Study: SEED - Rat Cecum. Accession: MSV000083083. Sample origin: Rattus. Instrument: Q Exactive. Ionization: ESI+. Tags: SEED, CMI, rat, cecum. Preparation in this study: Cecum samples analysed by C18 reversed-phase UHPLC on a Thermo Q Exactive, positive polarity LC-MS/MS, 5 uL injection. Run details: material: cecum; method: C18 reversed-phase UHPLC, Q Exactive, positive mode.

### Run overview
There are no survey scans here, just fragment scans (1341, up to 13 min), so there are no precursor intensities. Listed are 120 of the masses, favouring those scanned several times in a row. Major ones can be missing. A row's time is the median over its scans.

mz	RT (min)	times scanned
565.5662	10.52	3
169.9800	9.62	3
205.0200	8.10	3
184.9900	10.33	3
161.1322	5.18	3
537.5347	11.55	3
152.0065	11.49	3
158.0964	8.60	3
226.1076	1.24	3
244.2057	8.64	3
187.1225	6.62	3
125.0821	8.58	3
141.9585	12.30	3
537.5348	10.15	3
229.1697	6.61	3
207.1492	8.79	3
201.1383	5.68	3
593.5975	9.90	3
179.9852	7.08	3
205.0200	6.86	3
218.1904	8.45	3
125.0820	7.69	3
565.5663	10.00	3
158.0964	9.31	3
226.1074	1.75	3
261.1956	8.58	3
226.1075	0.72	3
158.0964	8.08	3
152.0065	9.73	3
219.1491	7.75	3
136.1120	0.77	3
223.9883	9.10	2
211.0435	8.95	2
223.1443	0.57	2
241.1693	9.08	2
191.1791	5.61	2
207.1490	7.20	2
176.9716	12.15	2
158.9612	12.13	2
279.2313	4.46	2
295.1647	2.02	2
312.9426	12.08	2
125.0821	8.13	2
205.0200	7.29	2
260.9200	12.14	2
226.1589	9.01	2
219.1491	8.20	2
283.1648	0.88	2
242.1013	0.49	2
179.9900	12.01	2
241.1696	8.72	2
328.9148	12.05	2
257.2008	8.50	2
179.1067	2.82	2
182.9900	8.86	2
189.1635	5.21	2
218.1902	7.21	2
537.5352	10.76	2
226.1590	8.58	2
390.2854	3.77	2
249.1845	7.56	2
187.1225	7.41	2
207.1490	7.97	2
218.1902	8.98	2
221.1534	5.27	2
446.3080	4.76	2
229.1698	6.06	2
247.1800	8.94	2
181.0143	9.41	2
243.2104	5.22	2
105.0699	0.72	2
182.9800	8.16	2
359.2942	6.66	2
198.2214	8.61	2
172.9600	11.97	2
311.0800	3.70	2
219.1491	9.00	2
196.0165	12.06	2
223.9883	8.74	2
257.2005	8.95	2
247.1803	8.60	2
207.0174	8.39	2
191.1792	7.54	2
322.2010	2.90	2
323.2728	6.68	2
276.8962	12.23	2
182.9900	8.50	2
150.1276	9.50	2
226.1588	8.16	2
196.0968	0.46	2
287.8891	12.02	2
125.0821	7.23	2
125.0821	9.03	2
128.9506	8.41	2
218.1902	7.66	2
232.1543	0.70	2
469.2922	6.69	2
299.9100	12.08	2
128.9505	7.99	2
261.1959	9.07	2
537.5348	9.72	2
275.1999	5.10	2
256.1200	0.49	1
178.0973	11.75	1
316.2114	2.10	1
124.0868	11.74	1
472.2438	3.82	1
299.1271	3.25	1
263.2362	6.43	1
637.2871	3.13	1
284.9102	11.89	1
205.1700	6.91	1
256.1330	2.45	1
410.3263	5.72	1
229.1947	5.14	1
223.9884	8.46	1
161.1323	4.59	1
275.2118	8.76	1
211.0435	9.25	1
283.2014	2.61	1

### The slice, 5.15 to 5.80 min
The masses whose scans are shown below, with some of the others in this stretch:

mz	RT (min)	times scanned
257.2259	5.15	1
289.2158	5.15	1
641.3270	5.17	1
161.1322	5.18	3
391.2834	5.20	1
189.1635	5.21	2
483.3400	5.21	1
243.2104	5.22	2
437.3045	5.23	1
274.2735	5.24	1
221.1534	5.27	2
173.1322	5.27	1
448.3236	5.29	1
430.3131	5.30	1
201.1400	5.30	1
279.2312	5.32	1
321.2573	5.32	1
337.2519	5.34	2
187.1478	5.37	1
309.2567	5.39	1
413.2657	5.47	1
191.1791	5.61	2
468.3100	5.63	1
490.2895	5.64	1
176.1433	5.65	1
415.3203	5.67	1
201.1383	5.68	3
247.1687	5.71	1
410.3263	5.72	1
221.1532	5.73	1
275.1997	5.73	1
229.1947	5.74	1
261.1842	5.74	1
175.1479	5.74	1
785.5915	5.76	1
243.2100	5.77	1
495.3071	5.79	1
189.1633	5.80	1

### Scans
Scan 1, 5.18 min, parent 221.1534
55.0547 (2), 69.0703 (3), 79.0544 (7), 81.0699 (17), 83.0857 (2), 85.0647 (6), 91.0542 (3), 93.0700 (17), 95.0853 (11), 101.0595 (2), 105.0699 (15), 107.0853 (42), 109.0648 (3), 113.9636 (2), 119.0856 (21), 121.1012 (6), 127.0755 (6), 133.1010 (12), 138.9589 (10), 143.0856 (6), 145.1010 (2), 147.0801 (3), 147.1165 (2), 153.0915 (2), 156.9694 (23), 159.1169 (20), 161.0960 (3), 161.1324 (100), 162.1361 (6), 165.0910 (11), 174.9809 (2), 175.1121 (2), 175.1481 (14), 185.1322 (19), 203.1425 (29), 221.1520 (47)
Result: The ion is C14H21O2+. Estimated probability 1.00.
Peak assignments:
79.0544 C6H7+
81.0699 C6H9+
85.0647 C5H9O+
93.0700 C7H9+
95.0853 C7H11+
105.0699 C8H9+
107.0853 C8H11+
119.0856 C9H11+
121.1012 C9H13+
127.0755 C7H11O2+ (loss of C7H10)
133.1010 C10H13+ (loss of C4H8O2)
143.0856 C11H11+
159.1169 C12H15+ (loss of C2H6O2)
161.1324 C12H17+ (loss of C2H4O2)
165.0910 C10H13O2+ (loss of C4H8)
175.1481 C13H19+ (loss of CH2O2)
185.1322 C14H17+ (loss of 2 H2O)
203.1425 C14H19O+ (loss of H2O)
221.1520 C14H21O2+ precursor

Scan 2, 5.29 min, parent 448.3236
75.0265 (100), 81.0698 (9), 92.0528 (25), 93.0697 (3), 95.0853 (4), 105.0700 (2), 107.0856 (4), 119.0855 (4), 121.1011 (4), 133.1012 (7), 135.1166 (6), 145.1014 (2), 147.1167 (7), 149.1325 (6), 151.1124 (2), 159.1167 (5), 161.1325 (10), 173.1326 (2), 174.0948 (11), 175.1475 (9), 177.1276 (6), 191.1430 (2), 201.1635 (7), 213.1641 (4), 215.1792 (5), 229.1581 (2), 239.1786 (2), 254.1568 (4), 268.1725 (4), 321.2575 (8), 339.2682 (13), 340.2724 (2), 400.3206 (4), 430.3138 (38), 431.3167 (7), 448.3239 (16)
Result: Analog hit: Met-CDCA | CSCCC(NC(=O)CCC(C)C1CCC2C3C(O)CC4CC(O)CCC4(C)C3CCC12C)C(=O)O | [M+H-H2O]+ | delta -58.0055 | -C2H2O2. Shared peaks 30, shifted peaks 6. That gives C27H46NO2S+. Treat the relationship as a lead only.
Peak assignments:
75.0265 C3H7S+
81.0698 C6H9+
92.0528 C3H10NS+
93.0697 C7H9+
95.0853 C7H11+
107.0856 C8H11+
119.0855 C9H11+
121.1011 C9H13+
133.1012 C10H13+
135.1166 C10H15+
145.1014 C11H13+
147.1167 C11H15+
149.1325 C11H17+
159.1167 C12H15+
161.1325 C12H17+
173.1326 C13H17+
174.0948 C8H16NOS+
175.1475 C13H19+
177.1276 C12H17O+
191.1430 C13H19O+
201.1635 C15H21+
213.1641 C16H21+
215.1792 C16H23+
229.1581 C16H21O+
239.1786 C18H23+
254.1568 C14H24NOS+
321.2575 C24H33+
339.2682 C24H35O+
400.3206 C26H42NO2+ (loss of CH4S)
430.3138 C27H44NOS+ (loss of H2O)
448.3239 C27H46NO2S+ precursor

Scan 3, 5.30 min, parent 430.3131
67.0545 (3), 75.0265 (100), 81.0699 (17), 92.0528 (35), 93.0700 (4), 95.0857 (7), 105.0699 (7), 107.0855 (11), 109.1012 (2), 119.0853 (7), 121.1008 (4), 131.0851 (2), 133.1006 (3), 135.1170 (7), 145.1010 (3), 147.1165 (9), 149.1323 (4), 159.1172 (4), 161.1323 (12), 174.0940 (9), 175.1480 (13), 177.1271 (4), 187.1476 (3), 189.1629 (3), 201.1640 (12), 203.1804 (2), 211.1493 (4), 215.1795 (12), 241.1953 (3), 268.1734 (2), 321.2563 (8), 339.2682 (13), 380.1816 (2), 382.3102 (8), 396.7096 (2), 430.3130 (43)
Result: Best ion formula, uncertain: C27H44NOS+. Estimated probability 0.81.
Peak assignments:
75.0265 C3H7S+
81.0699 C6H9+
92.0528 C3H10NS+
93.0700 C7H9+
95.0857 C7H11+
105.0699 C8H9+
107.0855 C8H11+
119.0853 C9H11+
135.1170 C10H15+
147.1165 C11H15+
149.1323 C11H17+
161.1323 C12H17+
174.0940 C8H16NOS+
175.1480 C13H19+
177.1271 C12H17O+
201.1640 C15H21+
215.1795 C16H23+
321.2563 C24H33+
339.2682 C24H35O+ (loss of C3H9NS)
382.3102 C26H40NO+ (loss of CH4S)
430.3130 C27H44NOS+ precursor

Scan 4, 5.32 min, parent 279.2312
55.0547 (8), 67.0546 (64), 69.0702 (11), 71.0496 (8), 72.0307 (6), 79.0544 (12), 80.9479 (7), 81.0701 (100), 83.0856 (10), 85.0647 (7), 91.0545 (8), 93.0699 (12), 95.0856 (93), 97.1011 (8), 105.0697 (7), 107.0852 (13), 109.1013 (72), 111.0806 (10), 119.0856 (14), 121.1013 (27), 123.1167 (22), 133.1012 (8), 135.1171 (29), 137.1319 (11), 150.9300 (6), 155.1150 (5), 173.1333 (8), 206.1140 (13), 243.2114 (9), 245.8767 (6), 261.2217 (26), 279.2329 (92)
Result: The ion is C18H31O2+. Estimated probability 1.00.
Peak assignments:
55.0547 C4H7+
67.0546 C5H7+
69.0702 C5H9+
71.0496 C4H7O+
79.0544 C6H7+
81.0701 C6H9+
83.0856 C6H11+
85.0647 C5H9O+
91.0545 C7H7+
93.0699 C7H9+
95.0856 C7H11+
97.1011 C7H13+
105.0697 C8H9+
107.0852 C8H11+
109.1013 C8H13+
111.0806 C7H11O+
119.0856 C9H11+
121.1013 C9H13+
123.1167 C9H15+
133.1012 C10H13+
135.1171 C10H15+
137.1319 C10H17+
243.2114 C18H27+ (loss of 2 H2O)
261.2217 C18H29O+ (loss of H2O)
279.2329 C18H31O2+ precursor

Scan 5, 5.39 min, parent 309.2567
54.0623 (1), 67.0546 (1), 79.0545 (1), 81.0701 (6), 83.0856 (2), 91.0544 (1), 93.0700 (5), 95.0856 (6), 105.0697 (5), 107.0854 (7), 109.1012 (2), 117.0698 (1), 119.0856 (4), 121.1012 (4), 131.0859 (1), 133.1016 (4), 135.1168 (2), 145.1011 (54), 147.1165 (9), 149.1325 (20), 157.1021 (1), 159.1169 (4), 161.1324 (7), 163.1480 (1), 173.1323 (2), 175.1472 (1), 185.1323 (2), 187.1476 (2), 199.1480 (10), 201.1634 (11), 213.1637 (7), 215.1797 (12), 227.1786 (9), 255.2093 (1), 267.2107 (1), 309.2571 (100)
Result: The ion is C23H33+. Possibly formed in the source. Estimated probability 0.98.
Peak assignments:
81.0701 C6H9+
93.0700 C7H9+
95.0856 C7H11+
105.0697 C8H9+
107.0854 C8H11+
109.1012 C8H13+
119.0856 C9H11+
121.1012 C9H13+
133.1016 C10H13+
145.1011 C11H13+
147.1165 C11H15+
149.1325 C11H17+
159.1169 C12H15+
161.1324 C12H17+
199.1480 C15H19+
201.1634 C15H21+
213.1637 C16H21+ (loss of C7H12)
215.1797 C16H23+ (loss of C7H10)
227.1786 C17H23+ (loss of C6H10)
309.2571 C23H33+ precursor

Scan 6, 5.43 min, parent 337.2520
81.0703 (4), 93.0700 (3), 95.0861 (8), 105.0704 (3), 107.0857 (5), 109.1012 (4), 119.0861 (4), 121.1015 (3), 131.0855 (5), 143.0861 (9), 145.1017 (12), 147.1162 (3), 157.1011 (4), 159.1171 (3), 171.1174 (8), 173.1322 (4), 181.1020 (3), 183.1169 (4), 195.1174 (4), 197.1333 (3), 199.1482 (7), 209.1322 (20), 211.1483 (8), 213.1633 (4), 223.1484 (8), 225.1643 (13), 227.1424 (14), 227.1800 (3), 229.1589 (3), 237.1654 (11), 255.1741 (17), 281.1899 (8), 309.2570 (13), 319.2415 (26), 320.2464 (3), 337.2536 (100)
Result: The ion is C24H33O+. Estimated probability 0.90.
Peak assignments:
81.0703 C6H9+
93.0700 C7H9+
95.0861 C7H11+
105.0704 C8H9+
107.0857 C8H11+
109.1012 C8H13+
119.0861 C9H11+
121.1015 C9H13+
131.0855 C10H11+
143.0861 C11H11+
145.1017 C11H13+
147.1162 C11H15+
157.1011 C12H13+
159.1171 C12H15+
171.1174 C13H15+
173.1322 C13H17+
181.1020 C14H13+
183.1169 C14H15+
195.1174 C15H15+
197.1333 C15H17+
199.1482 C15H19+
209.1322 C16H17+
211.1483 C16H19+
213.1633 C16H21+
223.1484 C17H19+
225.1643 C17H21+
227.1424 C16H19O+
227.1800 C17H23+
229.1589 C16H21O+
255.1741 C18H23O+ (loss of C6H10)
281.1899 C20H25O+ (loss of C4H8)
309.2570 C23H33+ (loss of CO)
319.2415 C24H31+ (loss of H2O)
337.2536 C24H33O+ precursor

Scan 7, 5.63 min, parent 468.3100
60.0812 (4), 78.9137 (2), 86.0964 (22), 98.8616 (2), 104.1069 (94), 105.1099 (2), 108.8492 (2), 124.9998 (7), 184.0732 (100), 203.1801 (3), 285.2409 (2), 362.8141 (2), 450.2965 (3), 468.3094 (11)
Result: [M+H]+ of LPC 14:0, C22H46NO7P (rule-based lipid annotation). The spectrum gives chain length, not branching or attachment site.
Peak assignments:
86.0964 C5H12N+
104.1069 C5H14NO+
124.9998 C2H6O4P+
184.0732 C5H15NO4P+
468.3094 C22H47NO7P+ precursor

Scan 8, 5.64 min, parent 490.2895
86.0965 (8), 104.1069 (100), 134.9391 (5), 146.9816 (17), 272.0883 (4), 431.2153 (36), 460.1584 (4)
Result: [M+Na]+ of LPC 14:0, C22H46NO7P. Estimated probability 0.99.
Peak assignments:
86.0965 C5H12N+
104.1069 C5H14NO+
146.9816 C2H5NaO4P+
431.2153 C19H37NaO7P+ (loss of C3H9N)

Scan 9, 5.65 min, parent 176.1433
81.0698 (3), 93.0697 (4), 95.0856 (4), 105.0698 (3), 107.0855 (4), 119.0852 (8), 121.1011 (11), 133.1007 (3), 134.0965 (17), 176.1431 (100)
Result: The ion is C12H18N+. Estimated probability 0.99.
Peak assignments:
81.0698 C6H9+ (loss of C6H9N)
93.0697 C7H9+ (loss of C5H9N)
95.0856 C7H11+ (loss of C5H7N)
105.0698 C8H9+ (loss of C4H9N)
107.0855 C8H11+ (loss of C4H7N)
119.0852 C9H11+ (loss of C3H7N)
121.1011 C9H13+ (loss of C3H5N)
133.1007 C10H13+ (loss of C2H5N)
134.0965 C9H12N+ (loss of C3H6)
176.1431 C12H18N+ precursor

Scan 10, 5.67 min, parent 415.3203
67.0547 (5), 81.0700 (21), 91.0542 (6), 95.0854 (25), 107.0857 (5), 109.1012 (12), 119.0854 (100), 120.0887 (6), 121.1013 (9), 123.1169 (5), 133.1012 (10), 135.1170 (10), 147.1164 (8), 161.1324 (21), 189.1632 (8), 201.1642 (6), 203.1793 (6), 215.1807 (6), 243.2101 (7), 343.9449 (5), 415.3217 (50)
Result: The ion is C27H43O3+. Estimated probability 1.00. Likely class: Steroids and steroid derivatives.
Peak assignments:
67.0547 C5H7+
81.0700 C6H9+
91.0542 C7H7+
95.0854 C7H11+
107.0857 C8H11+
109.1012 C8H13+
119.0854 C9H11+
121.1013 C9H13+
123.1169 C9H15+
133.1012 C10H13+
135.1170 C10H15+
147.1164 C11H15+
161.1324 C12H17+
189.1632 C14H21+
201.1642 C15H21+
203.1793 C15H23+
243.2101 C18H27+
415.3217 C27H43O3+ precursor

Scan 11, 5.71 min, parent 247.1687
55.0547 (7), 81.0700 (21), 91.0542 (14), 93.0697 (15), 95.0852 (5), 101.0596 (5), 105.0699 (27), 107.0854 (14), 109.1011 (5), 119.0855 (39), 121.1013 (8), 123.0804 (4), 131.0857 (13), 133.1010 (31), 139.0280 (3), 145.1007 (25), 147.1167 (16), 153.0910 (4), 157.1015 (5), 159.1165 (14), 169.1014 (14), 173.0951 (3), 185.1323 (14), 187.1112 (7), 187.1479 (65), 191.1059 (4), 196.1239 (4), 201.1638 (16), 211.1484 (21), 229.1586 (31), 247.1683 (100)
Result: The ion is C16H23O2+. Estimated probability 1.00.
Peak assignments:
55.0547 C4H7+
81.0700 C6H9+
91.0542 C7H7+
93.0697 C7H9+
95.0852 C7H11+
101.0596 C5H9O2+
105.0699 C8H9+
107.0854 C8H11+
109.1011 C8H13+
119.0855 C9H11+
121.1013 C9H13+
123.0804 C8H11O+
131.0857 C10H11+
133.1010 C10H13+
145.1007 C11H13+
147.1167 C11H15+
153.0910 C9H13O2+ (loss of C7H10)
157.1015 C12H13+ (loss of C4H10O2)
159.1165 C12H15+ (loss of C4H8O2)
169.1014 C13H13+
173.0951 C12H13O+ (loss of C4H10O)
185.1323 C14H17+ (loss of C2H6O2)
187.1112 C13H15O+ (loss of C3H8O)
187.1479 C14H19+ (loss of C2H4O2)
191.1059 C12H15O2+ (loss of C4H8)
201.1638 C15H21+ (loss of CH2O2)
211.1484 C16H19+ (loss of 2 H2O)
229.1586 C16H21O+ (loss of H2O)
247.1683 C16H23O2+ precursor

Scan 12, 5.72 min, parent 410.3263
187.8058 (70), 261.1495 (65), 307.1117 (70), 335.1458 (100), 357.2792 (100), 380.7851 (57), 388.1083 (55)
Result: Tentatively ChenoDeoxyCholic acid, CC(CCC(=O)O)C1CCC2C3C(O)CC4CC(O)CCC4(C)C3CCC12C or a related isomer (C24H40O4, [M+NH4]+). Some main peaks are unassigned, so the spectrum may be mixed.

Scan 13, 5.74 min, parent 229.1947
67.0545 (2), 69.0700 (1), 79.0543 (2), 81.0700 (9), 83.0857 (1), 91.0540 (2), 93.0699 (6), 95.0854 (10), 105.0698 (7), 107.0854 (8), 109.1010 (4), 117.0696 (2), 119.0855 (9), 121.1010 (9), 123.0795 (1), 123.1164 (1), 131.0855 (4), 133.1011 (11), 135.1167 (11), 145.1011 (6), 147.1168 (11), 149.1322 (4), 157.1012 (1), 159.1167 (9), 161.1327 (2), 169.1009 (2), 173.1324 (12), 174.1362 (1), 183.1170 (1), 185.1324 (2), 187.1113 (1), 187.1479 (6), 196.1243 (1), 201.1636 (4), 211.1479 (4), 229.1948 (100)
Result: The ion is C17H25+. Estimated probability 0.99.
Peak assignments:
67.0545 C5H7+
69.0700 C5H9+
79.0543 C6H7+
81.0700 C6H9+
83.0857 C6H11+
91.0540 C7H7+
93.0699 C7H9+
95.0854 C7H11+
105.0698 C8H9+
107.0854 C8H11+
109.1010 C8H13+
117.0696 C9H9+
119.0855 C9H11+
121.1010 C9H13+
123.1164 C9H15+
131.0855 C10H11+ (loss of C7H14)
133.1011 C10H13+ (loss of C7H12)
135.1167 C10H15+ (loss of C7H10)
145.1011 C11H13+ (loss of C6H12)
147.1168 C11H15+ (loss of C6H10)
149.1322 C11H17+ (loss of C6H8)
157.1012 C12H13+ (loss of C5H12)
159.1167 C12H15+ (loss of C5H10)
161.1327 C12H17+ (loss of C5H8)
173.1324 C13H17+ (loss of C4H8)
185.1324 C14H17+ (loss of C3H8)
187.1479 C14H19+ (loss of C3H6)
201.1636 C15H21+ (loss of C2H4)
229.1948 C17H25+ precursor

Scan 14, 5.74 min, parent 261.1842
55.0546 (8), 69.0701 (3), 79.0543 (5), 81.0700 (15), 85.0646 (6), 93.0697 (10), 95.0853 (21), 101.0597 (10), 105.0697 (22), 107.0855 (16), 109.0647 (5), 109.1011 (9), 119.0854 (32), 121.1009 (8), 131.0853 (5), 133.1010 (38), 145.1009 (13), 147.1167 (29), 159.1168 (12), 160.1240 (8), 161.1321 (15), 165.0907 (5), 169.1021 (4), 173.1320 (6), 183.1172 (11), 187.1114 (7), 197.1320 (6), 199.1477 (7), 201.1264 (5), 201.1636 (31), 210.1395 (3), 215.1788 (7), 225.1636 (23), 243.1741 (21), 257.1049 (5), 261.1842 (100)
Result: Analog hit: Walleminone | C=C1CC(O)C(O)C(C)C(=O)CC2C1CC2(C)C | [M+H-H2O]+ | delta +26.0157 | +C2H2. (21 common, 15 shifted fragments) That gives C17H25O2+. Suggests C2H2 more (two carbons and a double bond). The scaffold is a hypothesis.
Peak assignments:
69.0701 C5H9+
79.0543 C6H7+
81.0700 C6H9+
93.0697 C7H9+
95.0853 C7H11+
105.0697 C8H9+
107.0855 C8H11+
109.0647 C7H9O+
109.1011 C8H13+
119.0854 C9H11+
121.1009 C9H13+
131.0853 C10H11+
133.1010 C10H13+
145.1009 C11H13+
147.1167 C11H15+
159.1168 C12H15+
161.1321 C12H17+
165.0907 C10H13O2+ (loss of C7H12)
173.1320 C13H17+ (loss of C4H8O2)
183.1172 C14H15+
187.1114 C13H15O+ (loss of C4H10O)
197.1320 C15H17+
199.1477 C15H19+ (loss of C2H6O2)
201.1264 C14H17O+ (loss of C3H8O)
201.1636 C15H21+ (loss of C2H4O2)
215.1788 C16H23+ (loss of CH2O2)
225.1636 C17H21+ (loss of 2 H2O)
243.1741 C17H23O+ (loss of H2O)
261.1842 C17H25O2+ precursor

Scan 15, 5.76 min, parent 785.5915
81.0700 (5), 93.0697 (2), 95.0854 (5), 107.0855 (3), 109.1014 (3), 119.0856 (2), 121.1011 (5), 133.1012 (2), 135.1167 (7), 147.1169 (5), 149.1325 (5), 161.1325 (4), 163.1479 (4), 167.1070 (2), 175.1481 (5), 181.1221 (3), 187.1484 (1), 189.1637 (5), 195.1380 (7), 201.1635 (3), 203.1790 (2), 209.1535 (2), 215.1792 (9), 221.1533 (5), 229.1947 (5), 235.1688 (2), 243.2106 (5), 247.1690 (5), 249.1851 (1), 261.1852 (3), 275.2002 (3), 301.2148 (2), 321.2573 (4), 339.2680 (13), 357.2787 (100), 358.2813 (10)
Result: Comes out with scan 12, and the two masses fit one molecule, C24H40O4, as [M+NH4]+ there and [2M+H]+ here. That would make the ion C48H81O8+.
Peak assignments:
81.0700 C6H9+
95.0854 C7H11+
121.1011 C9H13+
135.1167 C10H15+
147.1169 C11H15+
149.1325 C11H17+
161.1325 C12H17+
163.1479 C12H19+
175.1481 C13H19+
189.1637 C14H21+
195.1380 C12H19O2+
215.1792 C16H23+
221.1533 C14H21O2+
229.1947 C17H25+
243.2106 C18H27+
247.1690 C16H23O2+
321.2573 C24H33+
339.2680 C24H35O+
357.2787 C24H37O2+

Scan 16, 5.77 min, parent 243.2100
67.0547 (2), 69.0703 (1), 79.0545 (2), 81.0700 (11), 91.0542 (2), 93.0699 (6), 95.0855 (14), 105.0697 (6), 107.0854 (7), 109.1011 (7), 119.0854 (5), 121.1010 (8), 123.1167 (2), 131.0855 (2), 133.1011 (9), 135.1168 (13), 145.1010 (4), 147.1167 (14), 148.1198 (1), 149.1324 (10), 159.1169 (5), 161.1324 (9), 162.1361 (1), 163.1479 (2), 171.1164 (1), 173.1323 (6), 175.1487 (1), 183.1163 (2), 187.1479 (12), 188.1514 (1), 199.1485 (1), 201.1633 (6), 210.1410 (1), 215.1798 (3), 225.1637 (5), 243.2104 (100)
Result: The ion is C18H27+. Estimated probability 1.00.
Peak assignments:
67.0547 C5H7+
69.0703 C5H9+
79.0545 C6H7+
81.0700 C6H9+
91.0542 C7H7+
93.0699 C7H9+
95.0855 C7H11+
105.0697 C8H9+
107.0854 C8H11+
109.1011 C8H13+
119.0854 C9H11+
121.1010 C9H13+
123.1167 C9H15+
131.0855 C10H11+
133.1011 C10H13+
135.1168 C10H15+
145.1010 C11H13+ (loss of C7H14)
147.1167 C11H15+ (loss of C7H12)
149.1324 C11H17+ (loss of C7H10)
159.1169 C12H15+ (loss of C6H12)
161.1324 C12H17+ (loss of C6H10)
163.1479 C12H19+ (loss of C6H8)
171.1164 C13H15+ (loss of C5H12)
173.1323 C13H17+ (loss of C5H10)
175.1487 C13H19+ (loss of C5H8)
187.1479 C14H19+ (loss of C4H8)
201.1633 C15H21+ (loss of C3H6)
215.1798 C16H23+ (loss of C2H4)
243.2104 C18H27+ precursor

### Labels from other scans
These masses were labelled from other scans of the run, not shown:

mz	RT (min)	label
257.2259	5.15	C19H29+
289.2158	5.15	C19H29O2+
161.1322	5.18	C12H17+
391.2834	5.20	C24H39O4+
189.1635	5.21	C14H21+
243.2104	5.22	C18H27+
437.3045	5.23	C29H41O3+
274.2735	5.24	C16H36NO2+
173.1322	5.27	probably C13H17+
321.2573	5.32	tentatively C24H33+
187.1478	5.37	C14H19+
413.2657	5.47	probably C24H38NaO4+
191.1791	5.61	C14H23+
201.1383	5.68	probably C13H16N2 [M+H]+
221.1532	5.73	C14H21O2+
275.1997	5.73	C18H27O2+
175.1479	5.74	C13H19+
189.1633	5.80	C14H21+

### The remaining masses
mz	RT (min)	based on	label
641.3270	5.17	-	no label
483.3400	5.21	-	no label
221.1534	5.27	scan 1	C14H21O2+
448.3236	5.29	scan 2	C27H46NO2S+
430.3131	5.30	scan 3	tentatively C27H44NOS+
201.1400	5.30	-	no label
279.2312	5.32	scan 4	C18H31O2+
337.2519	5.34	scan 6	C24H33O+
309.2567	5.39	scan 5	probably C23H33+
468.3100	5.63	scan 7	LPC 14:0, C22H46NO7P [M+H]+
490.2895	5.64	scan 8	LPC 14:0, C22H46NO7P [M+Na]+
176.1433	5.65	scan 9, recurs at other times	C12H18N+ (perhaps background, or a peak's tail)
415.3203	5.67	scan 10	C27H43O3+
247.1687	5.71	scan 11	C16H23O2+
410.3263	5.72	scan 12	tentatively ChenoDeoxyCholic acid or an isomer, C24H40O4 [M+NH4]+ (the spectrum may be mixed)
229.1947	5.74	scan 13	C17H25+
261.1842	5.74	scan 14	C17H25O2+
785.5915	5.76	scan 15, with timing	probably [2M+H]+ of the molecule that gives 410.3263 (tentatively ChenoDeoxyCholic acid or an isomer)
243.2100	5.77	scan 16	C18H27+
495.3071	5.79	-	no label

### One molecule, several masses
- At 5.72 min, 2 masses probably come from one molecule, tentatively ChenoDeoxyCholic acid or an isomer (C24H40O4): 410.3263 [M+NH4]+ and 785.5915 [2M+H]+.